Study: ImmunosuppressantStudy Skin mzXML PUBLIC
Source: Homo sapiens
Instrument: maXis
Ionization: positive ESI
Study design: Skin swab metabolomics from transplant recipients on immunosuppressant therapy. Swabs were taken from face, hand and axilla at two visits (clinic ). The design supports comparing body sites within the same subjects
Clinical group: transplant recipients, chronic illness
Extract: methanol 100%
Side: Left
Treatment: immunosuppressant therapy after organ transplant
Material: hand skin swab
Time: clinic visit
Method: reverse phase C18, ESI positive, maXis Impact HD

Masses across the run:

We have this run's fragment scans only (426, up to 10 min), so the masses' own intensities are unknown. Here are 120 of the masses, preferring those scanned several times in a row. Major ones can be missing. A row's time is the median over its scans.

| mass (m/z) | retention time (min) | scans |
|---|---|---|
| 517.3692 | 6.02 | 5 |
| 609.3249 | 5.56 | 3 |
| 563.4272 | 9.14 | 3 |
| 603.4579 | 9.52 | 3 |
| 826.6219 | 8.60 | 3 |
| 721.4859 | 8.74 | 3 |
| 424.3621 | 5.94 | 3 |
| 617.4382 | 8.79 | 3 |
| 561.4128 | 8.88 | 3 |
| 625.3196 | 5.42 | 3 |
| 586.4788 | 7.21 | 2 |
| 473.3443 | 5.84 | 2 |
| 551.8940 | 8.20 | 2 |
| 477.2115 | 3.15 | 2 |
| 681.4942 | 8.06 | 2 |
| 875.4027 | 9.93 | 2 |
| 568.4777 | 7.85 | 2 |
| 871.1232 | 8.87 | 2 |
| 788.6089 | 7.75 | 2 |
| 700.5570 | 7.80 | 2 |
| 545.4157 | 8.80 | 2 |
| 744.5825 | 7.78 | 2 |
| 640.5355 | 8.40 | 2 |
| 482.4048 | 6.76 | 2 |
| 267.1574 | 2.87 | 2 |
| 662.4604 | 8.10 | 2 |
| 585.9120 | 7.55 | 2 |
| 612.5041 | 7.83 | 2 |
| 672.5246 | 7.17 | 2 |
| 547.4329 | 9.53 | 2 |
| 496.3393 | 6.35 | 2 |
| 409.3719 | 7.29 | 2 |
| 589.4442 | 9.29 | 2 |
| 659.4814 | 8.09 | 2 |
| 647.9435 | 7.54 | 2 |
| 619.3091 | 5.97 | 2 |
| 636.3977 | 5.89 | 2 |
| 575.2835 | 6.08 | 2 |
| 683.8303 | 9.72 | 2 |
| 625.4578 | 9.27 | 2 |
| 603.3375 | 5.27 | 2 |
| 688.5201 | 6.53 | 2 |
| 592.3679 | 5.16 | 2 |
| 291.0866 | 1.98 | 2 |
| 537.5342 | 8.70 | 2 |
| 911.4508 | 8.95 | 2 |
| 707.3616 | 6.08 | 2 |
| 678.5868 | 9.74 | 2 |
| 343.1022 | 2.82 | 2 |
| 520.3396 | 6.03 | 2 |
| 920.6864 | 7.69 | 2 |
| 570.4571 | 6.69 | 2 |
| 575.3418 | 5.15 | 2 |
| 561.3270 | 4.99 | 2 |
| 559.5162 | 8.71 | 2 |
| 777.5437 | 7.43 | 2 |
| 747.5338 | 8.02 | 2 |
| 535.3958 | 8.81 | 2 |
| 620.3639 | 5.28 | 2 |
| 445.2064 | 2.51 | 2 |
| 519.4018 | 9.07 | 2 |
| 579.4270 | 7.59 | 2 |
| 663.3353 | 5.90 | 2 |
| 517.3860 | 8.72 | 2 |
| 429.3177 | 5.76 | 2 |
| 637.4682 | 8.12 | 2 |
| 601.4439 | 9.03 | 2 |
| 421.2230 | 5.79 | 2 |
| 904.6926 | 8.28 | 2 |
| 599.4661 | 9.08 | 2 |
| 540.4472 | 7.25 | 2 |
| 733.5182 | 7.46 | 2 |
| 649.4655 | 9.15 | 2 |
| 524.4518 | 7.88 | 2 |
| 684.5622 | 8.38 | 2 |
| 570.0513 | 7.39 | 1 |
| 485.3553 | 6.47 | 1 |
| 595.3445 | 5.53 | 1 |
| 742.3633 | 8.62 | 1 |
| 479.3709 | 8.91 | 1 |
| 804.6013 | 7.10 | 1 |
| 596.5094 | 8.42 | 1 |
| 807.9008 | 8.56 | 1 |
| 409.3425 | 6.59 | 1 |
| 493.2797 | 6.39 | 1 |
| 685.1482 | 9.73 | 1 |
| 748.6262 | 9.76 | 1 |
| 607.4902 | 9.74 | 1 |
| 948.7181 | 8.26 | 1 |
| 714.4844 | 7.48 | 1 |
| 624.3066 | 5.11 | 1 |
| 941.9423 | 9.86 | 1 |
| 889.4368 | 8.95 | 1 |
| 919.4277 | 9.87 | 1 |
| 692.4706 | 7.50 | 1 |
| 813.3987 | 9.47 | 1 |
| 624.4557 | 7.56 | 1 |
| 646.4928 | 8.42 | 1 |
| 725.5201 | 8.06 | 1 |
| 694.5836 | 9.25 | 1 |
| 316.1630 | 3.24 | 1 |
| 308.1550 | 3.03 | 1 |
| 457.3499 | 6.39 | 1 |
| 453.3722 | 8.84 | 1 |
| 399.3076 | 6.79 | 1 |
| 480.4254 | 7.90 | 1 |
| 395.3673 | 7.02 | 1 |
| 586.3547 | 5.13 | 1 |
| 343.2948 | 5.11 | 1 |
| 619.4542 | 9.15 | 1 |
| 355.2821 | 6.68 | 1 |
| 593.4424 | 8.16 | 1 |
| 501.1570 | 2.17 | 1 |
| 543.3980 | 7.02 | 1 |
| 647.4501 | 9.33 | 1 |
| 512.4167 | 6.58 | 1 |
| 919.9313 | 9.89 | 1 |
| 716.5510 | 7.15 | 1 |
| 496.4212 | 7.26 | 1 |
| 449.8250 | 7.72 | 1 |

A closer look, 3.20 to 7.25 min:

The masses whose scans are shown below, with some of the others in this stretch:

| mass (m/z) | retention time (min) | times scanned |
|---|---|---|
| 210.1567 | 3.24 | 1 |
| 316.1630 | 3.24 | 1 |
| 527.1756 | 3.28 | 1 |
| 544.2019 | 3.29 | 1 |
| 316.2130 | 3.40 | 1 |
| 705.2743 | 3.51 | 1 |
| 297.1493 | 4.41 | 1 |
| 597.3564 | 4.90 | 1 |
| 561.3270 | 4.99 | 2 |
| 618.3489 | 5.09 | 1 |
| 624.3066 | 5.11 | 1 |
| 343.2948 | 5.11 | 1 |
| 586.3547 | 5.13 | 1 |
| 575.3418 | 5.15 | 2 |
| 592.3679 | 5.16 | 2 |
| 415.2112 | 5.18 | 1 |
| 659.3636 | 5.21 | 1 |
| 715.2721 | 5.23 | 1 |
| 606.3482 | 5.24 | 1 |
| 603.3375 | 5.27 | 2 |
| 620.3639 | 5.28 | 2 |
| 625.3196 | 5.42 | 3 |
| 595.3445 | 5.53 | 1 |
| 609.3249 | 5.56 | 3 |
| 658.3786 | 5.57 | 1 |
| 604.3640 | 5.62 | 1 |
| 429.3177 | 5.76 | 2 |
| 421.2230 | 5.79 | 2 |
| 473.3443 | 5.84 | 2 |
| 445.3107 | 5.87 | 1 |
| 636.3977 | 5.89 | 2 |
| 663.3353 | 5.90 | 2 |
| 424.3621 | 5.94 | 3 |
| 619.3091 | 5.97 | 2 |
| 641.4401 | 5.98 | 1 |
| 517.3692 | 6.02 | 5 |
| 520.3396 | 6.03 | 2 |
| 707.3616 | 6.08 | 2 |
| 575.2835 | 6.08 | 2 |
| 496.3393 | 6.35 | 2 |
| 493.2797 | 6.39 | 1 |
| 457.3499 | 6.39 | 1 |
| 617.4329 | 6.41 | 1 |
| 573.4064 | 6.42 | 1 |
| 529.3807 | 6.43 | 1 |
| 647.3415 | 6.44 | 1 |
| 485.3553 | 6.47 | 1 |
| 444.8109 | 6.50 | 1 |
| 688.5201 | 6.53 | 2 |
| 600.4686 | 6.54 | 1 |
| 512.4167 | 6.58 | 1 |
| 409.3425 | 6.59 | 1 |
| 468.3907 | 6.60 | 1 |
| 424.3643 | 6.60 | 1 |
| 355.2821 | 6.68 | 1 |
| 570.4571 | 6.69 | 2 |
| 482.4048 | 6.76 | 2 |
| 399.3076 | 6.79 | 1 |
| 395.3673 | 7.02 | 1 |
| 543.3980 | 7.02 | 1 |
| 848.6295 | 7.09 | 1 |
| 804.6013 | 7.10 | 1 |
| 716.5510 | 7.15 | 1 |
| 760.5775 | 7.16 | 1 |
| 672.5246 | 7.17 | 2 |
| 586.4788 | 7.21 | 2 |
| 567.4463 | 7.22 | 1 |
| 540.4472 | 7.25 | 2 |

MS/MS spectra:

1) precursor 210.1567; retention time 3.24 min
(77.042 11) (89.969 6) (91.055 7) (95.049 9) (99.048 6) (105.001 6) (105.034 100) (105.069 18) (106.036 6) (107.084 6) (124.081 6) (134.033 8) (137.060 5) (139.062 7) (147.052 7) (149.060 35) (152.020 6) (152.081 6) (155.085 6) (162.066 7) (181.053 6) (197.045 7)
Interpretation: No confident match or formula.

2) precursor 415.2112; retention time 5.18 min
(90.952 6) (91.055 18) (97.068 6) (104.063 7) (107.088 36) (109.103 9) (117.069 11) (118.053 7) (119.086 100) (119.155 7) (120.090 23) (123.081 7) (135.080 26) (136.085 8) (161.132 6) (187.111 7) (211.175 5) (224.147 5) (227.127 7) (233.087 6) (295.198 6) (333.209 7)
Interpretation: C24H31O6+; most likely C24H30O6 as [M+H]+. No structure assigned. A better scan would help confirm this.
Peak formulas, by exact mass:
  227.127 C12H19O4+
  187.111 C13H15O+
  161.132 C12H17+
  135.080 C9H11O+
  123.081 C8H11O+
  119.086 C9H11+
  117.069 C9H9+
  91.055 C7H7+

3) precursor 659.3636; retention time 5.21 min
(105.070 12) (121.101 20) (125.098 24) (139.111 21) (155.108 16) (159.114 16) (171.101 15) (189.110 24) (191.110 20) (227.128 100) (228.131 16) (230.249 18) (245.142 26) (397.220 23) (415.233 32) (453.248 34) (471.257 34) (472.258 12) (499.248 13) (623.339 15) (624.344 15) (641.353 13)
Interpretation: Formula only (level 4): C33H45F3N8O3, [M+H]+.
Peak formulas, by exact mass:
  641.353 C33H44F3N8O2+ (H2O lost)
  624.344 C33H44F2N7O3+ (H2FN lost)
  230.249 C14H32NO+
  227.128 C13H15N4+
  191.110 C7H13F2N4+
  159.114 C7H15N2O2+
  121.101 C9H13+
  105.070 C8H9+

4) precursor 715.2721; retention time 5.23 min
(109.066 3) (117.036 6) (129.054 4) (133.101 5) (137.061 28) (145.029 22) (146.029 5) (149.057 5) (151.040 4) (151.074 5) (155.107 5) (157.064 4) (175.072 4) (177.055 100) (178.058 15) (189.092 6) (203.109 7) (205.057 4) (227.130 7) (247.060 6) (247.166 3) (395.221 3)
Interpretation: C40H43O12+; most likely C40H42O12 as [M+H]+. No structure assigned. Likely class: Dibenzylbutane lignans.
Peak formulas, by exact mass:
  247.060 C13H11O5+
  177.055 C10H9O3+
  157.064 C11H9O+
  155.107 C9H15O2+
  145.029 C9H5O2+
  137.061 C8H9O2+

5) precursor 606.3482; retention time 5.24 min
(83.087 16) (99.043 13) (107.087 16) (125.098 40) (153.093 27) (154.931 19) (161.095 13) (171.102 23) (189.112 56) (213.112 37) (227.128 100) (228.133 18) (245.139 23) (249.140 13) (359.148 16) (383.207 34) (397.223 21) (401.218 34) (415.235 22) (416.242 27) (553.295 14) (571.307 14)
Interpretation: Ion formula probably C29H52NO12+.
Peak formulas, by exact mass:
  416.242 C21H36O8+•
  415.235 C21H35O8+
  401.218 C20H33O8+
  397.223 C21H33O7+
  383.207 C20H31O7+
  245.139 C12H21O5+
  227.128 C12H19O4+
  213.112 C11H17O4+
  189.112 C9H17O4+
  171.102 C9H15O3+
  99.043 C5H7O2+

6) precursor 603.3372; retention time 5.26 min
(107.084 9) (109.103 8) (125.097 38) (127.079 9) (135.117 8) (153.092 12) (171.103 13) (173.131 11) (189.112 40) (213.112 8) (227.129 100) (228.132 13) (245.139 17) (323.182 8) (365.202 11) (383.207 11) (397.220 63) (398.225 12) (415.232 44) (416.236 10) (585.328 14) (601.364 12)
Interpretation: Ion formula probably C30H51O12+.
Peak formulas, by exact mass:
  585.328 C30H49O11+ (H2O lost)
  415.232 C21H35O8+
  397.220 C21H33O7+
  383.207 C20H31O7+
  245.139 C12H21O5+
  227.129 C12H19O4+
  213.112 C11H17O4+
  189.112 C9H17O4+
  171.103 C9H15O3+
  153.092 C9H13O2+
  135.117 C10H15+

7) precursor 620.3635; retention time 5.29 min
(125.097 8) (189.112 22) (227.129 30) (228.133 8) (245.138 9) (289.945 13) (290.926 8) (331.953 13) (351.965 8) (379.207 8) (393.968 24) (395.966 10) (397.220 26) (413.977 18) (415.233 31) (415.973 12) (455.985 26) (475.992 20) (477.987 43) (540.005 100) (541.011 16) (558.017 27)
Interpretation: Composition C30H54NO12+; not identified further. A better scan would help confirm this. Some main peaks are unassigned, so the spectrum may be mixed.

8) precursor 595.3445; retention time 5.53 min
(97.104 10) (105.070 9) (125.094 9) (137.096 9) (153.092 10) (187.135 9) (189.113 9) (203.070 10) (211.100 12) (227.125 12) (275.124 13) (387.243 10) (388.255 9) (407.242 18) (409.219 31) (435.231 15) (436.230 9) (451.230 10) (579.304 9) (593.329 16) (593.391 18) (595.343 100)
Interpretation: Low-mass fragments fit 105.070 C8H9+.

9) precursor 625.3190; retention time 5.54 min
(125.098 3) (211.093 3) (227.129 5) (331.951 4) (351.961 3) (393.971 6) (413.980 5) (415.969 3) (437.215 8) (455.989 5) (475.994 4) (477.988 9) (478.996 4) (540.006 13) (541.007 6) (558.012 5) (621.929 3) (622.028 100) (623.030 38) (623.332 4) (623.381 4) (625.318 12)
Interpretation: Ion formula probably C30H50NaO12+. A better scan would help confirm this. Some main peaks are unassigned, so the spectrum may be mixed.

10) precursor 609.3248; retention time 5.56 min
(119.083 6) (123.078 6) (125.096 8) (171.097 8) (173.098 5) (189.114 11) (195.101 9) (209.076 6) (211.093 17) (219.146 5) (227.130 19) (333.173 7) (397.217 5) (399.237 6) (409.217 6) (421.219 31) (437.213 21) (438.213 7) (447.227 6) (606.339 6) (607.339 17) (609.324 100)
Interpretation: Ion formula probably C30H50NaO11+. This ion alone may not settle the call.

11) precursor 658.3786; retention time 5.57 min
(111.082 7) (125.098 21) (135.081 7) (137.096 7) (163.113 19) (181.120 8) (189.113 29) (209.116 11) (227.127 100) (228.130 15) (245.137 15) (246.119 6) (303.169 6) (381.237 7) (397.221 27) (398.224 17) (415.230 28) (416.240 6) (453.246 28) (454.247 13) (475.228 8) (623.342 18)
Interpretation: C33H56NO12+; most likely C33H52O12 as [M+NH4]+. No structure assigned.
Peak formulas, by exact mass:
  623.342 C33H51O11+ (H2O + NH3 lost)
  453.246 C24H37O8+
  415.230 C21H35O8+
  397.221 C21H33O7+
  245.137 C12H21O5+
  227.127 C12H19O4+
  189.113 C9H17O4+
  163.113 C11H15O+
  137.096 C9H13O+
  135.081 C9H11O+

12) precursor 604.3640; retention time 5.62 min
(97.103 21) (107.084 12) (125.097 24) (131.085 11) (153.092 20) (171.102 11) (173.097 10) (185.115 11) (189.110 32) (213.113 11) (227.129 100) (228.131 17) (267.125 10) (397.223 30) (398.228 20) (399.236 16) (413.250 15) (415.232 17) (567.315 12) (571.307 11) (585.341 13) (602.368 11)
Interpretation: Low-mass fragments fit 171.102 C9H15O3+, 125.097 C8H13O+.

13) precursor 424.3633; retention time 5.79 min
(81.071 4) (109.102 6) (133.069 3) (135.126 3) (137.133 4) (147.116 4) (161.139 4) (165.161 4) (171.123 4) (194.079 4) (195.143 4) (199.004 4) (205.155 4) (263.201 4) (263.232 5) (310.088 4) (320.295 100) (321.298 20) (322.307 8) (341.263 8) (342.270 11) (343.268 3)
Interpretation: Ion formula probably C25H47N2O3+. The selected precursor is its M+1 isotope peak.

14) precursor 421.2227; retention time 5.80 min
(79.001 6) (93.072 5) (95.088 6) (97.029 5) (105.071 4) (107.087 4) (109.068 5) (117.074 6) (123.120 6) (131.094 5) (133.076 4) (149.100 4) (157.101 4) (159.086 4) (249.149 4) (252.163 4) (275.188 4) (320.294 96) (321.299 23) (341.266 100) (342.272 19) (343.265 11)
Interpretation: [M+Na]+ of C18H38O7S; a weak lead is 2-[2-(2-dodecoxyethoxy)ethoxy]ethyl hydrogen sulfate, CCCCCCCCCCCCOCCOCCOCCOS(=O)(=O)O or something close to it. Some main peaks are unassigned, so the spectrum may be mixed.

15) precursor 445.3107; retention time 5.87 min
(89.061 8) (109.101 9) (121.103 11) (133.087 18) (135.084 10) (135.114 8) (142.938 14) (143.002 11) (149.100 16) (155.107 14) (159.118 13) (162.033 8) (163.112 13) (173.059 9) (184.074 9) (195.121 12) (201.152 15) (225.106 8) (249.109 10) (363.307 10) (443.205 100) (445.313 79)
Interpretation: Low-mass fragments fit 155.107 C9H15O2+, 109.101 C8H13+, 89.061 C4H9O2+.

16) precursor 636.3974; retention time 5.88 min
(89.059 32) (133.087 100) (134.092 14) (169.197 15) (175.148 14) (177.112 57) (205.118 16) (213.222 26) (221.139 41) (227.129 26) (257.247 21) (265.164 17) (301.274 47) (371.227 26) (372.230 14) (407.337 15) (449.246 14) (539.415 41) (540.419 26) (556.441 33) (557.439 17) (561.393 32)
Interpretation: Mass differences fit SO3 to 556.441. Low-mass fragments fit 89.059 C4H9O2+.

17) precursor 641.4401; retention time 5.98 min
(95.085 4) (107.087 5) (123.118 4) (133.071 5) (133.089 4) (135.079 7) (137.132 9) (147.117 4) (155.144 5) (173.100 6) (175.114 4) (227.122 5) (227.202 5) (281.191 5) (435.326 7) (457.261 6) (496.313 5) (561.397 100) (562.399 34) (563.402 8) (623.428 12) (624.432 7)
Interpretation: Mass differences fit H2O to 623.428. Low-mass fragments fit 155.144 C10H19O+, 137.132 C10H17+.

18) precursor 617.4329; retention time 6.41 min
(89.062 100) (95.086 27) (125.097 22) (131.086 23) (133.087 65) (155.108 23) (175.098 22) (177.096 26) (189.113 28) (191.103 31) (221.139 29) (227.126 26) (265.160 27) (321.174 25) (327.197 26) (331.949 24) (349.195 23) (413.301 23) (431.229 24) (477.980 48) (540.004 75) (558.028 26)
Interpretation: Low-mass fragments fit 155.108 C9H15O2+, 131.086 C10H11+, 125.097 C8H13O+, 95.086 C7H11+.

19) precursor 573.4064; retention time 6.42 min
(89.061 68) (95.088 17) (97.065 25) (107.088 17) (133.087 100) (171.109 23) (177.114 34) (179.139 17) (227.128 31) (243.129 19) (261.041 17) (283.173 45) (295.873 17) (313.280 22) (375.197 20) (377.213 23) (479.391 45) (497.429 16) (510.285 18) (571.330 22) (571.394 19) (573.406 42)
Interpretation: Low-mass fragments fit 97.065 C6H9O+, 89.061 C4H9O2+.

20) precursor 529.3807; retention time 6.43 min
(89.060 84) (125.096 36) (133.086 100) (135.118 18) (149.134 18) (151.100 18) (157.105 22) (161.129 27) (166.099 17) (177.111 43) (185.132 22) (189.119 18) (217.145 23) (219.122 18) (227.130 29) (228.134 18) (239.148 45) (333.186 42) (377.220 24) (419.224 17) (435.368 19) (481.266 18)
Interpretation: Low-mass fragments fit 135.118 C10H15+, 89.060 C4H9O2+.

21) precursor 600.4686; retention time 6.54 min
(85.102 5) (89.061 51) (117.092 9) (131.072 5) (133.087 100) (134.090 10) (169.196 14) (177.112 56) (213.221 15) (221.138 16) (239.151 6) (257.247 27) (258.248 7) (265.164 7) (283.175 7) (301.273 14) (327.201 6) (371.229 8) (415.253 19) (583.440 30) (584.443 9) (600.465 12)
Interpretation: [M+NH4]+ of C30H62O10. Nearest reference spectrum Polidocanol, CCCCCCCCCCCCOCCOCCOCCOCCOCCOCCOCCOCCOCCO; the fit is partial, so an isomer is as likely. The spectrum does not place double bonds or branches. Class: Organic oxygen compounds / Organooxygen compounds.
Peak formulas, by exact mass:
  600.465 C30H66NO10+ (precursor)
  583.440 C30H63O10+ (NH3 lost)
  415.253 C18H39O10+
  371.229 C16H35O9+
  327.201 C14H31O8+
  301.273 C18H37O3+
  283.175 C12H27O7+
  265.164 C12H25O6+
  257.247 C16H33O2+
  221.138 C10H21O5+
  213.221 C14H29O+
  169.196 C12H25+
  117.092 C6H13O2+
  89.061 C4H9O2+
  85.102 C6H13+

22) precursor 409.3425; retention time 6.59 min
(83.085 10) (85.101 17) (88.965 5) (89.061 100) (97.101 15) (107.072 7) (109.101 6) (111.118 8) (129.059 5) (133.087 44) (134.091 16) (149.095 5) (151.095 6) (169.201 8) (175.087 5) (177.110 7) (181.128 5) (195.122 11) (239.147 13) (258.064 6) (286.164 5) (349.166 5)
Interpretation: Ion formula probably C24H45N2O3+.
Peak formulas, by exact mass:
  175.087 C10H11N2O+
  109.101 C8H13+
  97.101 C7H13+
  85.101 C6H13+
  83.085 C6H11+

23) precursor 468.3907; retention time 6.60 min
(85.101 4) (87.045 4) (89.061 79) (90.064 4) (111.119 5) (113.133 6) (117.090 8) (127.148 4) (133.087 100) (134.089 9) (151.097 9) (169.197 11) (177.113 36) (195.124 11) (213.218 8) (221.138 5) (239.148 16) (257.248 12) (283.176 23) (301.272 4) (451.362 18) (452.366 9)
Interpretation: C24H54NO7+; most likely C24H50O7 as [M+NH4]+. No structure assigned. Likely class: Organooxygen compounds.
Peak formulas, by exact mass:
  451.362 C24H51O7+ (NH3 lost)
  283.176 C12H27O7+
  257.248 C16H33O2+
  239.148 C10H23O6+
  195.124 C8H19O5+
  151.097 C6H15O4+
  117.090 C6H13O2+
  113.133 C8H17+
  85.101 C6H13+
Candidates for C24H50O7 [M+NH4]+, with the chance of each:
  0.49 Hexaethylene glycol monododecyl ether, CCCCCCCCCCCCOCCOCCOCCOCCOCCOCCO
  0.03 CCCCCCC(C)CCCCOCCOCCOCCOCCOCCOCCO (in silico)
  0.48 none of these

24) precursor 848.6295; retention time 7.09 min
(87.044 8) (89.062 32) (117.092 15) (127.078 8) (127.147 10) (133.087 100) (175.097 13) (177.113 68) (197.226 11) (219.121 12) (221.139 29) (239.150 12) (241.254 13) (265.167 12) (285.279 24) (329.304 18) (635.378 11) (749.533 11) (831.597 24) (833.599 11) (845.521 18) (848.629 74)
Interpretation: C42H90NO15+; most likely C42H86O15 as [M+NH4]+. No structure assigned. Likely class: Organooxygen compounds.
Peak formulas, by exact mass:
  848.629 C42H90NO15+ (precursor)
  329.304 C20H41O3+
  285.279 C18H37O2+
  265.167 C15H23NO3+•
  241.254 C16H33O+
  239.150 C10H23O6+
  221.139 C10H21O5+
  219.121 C10H19O5+
  197.226 C14H29+
  175.097 C8H15O4+
  117.092 C6H13O2+
  87.044 C4H7O2+
Candidates for C42H86O15 [M+NH4]+, with the chance of each:
  0.38 CCCCCCCCCCCCCCOCCOCCOCCOCCOCCOCCOCCOCCOCCOCCOCCOCCOCCOCCO
  0.62 none of these

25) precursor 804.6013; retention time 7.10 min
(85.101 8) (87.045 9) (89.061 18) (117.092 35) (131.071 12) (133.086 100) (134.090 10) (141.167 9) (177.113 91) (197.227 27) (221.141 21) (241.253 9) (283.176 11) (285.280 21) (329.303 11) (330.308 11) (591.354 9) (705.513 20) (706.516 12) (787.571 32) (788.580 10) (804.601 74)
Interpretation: Composition C40H86NO14+; not identified further. Likely class: Organooxygen compounds.
Peak formulas, by exact mass:
  804.601 C40H86NO14+ (precursor)
  705.513 C38H73O11+
  329.303 C20H41O3+
  285.280 C18H37O2+
  283.176 C12H27O7+
  241.253 C16H33O+
  221.141 C13H19NO2+•
  197.227 C14H29+
  131.071 C6H11O3+
  117.092 C6H13O2+
  85.101 C6H13+

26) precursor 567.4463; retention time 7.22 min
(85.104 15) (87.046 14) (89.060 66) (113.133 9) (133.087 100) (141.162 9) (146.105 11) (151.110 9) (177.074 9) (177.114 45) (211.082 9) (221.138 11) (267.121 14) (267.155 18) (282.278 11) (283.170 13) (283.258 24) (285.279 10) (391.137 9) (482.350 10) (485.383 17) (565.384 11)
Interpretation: C30H63O9+; most likely C30H62O9 as [M+H]+. No structure assigned.
Peak formulas, by exact mass:
  485.383 C28H53O6+
  285.279 C18H37O2+
  221.138 C10H21O5+
  211.082 C7H15O7+
  113.133 C8H17+
  89.060 C4H9O2+
Candidates for C30H62O9 [M+H]+, with the chance of each:
  0.43 CCCCCCCCCCCCCCOCCOCCOCCOCCOCCOCCOCCOCCO
  0.03 CC(C)(C)OCCCCCCCCCCCCOCCOCCOCCOCCOCCOCCOCCO
  0.54 none of these

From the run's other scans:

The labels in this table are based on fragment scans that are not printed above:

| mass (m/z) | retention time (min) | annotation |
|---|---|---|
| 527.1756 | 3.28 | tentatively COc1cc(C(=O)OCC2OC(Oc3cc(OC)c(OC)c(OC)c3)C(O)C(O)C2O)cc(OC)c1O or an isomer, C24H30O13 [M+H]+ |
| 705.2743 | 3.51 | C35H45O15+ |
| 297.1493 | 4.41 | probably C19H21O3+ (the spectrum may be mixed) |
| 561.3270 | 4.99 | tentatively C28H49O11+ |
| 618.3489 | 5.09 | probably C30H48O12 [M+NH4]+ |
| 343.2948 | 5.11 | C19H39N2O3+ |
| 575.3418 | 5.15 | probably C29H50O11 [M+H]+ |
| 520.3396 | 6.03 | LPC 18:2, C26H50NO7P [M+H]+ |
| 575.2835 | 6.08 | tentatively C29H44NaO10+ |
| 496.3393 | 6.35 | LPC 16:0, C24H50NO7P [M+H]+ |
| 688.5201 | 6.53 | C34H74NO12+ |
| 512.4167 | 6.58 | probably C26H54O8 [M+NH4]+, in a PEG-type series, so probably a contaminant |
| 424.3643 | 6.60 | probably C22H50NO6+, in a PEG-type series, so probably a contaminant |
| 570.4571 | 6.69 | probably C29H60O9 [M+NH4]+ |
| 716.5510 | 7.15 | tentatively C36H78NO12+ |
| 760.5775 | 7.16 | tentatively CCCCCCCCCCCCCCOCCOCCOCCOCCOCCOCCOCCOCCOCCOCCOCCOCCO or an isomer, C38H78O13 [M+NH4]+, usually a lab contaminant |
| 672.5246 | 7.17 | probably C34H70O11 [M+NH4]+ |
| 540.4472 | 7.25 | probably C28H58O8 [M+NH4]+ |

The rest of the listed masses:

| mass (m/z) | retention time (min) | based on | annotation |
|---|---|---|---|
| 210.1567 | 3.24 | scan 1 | no label |
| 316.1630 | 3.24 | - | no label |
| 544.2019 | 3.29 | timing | probably [M+NH4]+ of the molecule that gives 527.1756 (C24H30O13) |
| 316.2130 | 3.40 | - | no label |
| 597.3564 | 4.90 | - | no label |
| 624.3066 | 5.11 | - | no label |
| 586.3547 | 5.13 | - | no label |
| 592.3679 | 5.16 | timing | probably [M+NH4]+ of the molecule that gives 575.3418 (C29H50O11) |
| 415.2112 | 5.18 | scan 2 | probably C24H30O6 [M+H]+ |
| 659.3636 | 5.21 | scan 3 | probably C33H45F3N8O3 [M+H]+ |
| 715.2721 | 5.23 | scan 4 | probably C40H42O12 [M+H]+ |
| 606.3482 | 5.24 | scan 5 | tentatively C29H52NO12+ |
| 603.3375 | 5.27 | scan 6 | tentatively C30H51O12+ |
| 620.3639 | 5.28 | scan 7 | probably C30H54NO12+ (the spectrum may be mixed) |
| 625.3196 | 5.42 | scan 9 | tentatively C30H50NaO12+ (the spectrum may be mixed) |
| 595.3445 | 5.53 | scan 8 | no label |
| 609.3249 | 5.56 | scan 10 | tentatively C30H50NaO11+ |
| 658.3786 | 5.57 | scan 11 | probably C33H52O12 [M+NH4]+ |
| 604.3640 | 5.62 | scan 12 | no label |
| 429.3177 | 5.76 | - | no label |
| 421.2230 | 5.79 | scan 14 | tentatively 2-[2-(2-dodecoxyethoxy)ethoxy]ethyl hydrogen sulfate or an isomer, C18H38O7S [M+Na]+ (the spectrum may be mixed), usually a lab contaminant |
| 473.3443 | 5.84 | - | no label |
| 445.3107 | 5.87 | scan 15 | no label |
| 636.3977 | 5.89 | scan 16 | no label |
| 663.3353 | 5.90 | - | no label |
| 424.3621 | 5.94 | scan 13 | perhaps an isotope peak of C25H47N2O3+ |
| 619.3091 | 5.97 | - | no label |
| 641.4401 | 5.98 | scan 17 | no label |
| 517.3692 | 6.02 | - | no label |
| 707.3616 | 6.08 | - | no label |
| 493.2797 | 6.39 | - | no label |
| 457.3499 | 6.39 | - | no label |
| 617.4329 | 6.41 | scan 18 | no label |
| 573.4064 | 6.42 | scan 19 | no label |
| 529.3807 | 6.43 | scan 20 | no label |
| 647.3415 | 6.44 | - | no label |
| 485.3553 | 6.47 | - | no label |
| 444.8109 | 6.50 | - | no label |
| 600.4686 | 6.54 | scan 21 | tentatively Polidocanol or an isomer, C30H62O10 [M+NH4]+, usually a lab contaminant |
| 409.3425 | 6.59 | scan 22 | tentatively C24H45N2O3+ |
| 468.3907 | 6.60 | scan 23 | probably C24H50O7 [M+NH4]+, in a PEG-type series, so probably a contaminant |
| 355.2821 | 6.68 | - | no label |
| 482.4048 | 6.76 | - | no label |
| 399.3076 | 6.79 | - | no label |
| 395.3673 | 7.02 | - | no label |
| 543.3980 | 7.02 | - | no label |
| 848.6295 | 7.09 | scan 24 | probably C42H86O15 [M+NH4]+ |
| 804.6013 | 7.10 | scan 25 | C40H86NO14+ |
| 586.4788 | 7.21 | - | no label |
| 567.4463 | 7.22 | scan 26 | probably C30H62O9 [M+H]+ |

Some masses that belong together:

- At 3.28 min, 2 masses probably come from one molecule, tentatively COc1cc(C(=O)OCC2OC(Oc3cc(OC)c(OC)c(OC)c3)C(O)C(O)C2O)cc(OC)c1O or an isomer (C24H30O13): 527.1756 [M+H]+ and 544.2019 [M+NH4]+.
- At 5.15 min, 2 masses probably come from one molecule, C29H50O11: 575.3418 [M+H]+ and 592.3679 [M+NH4]+.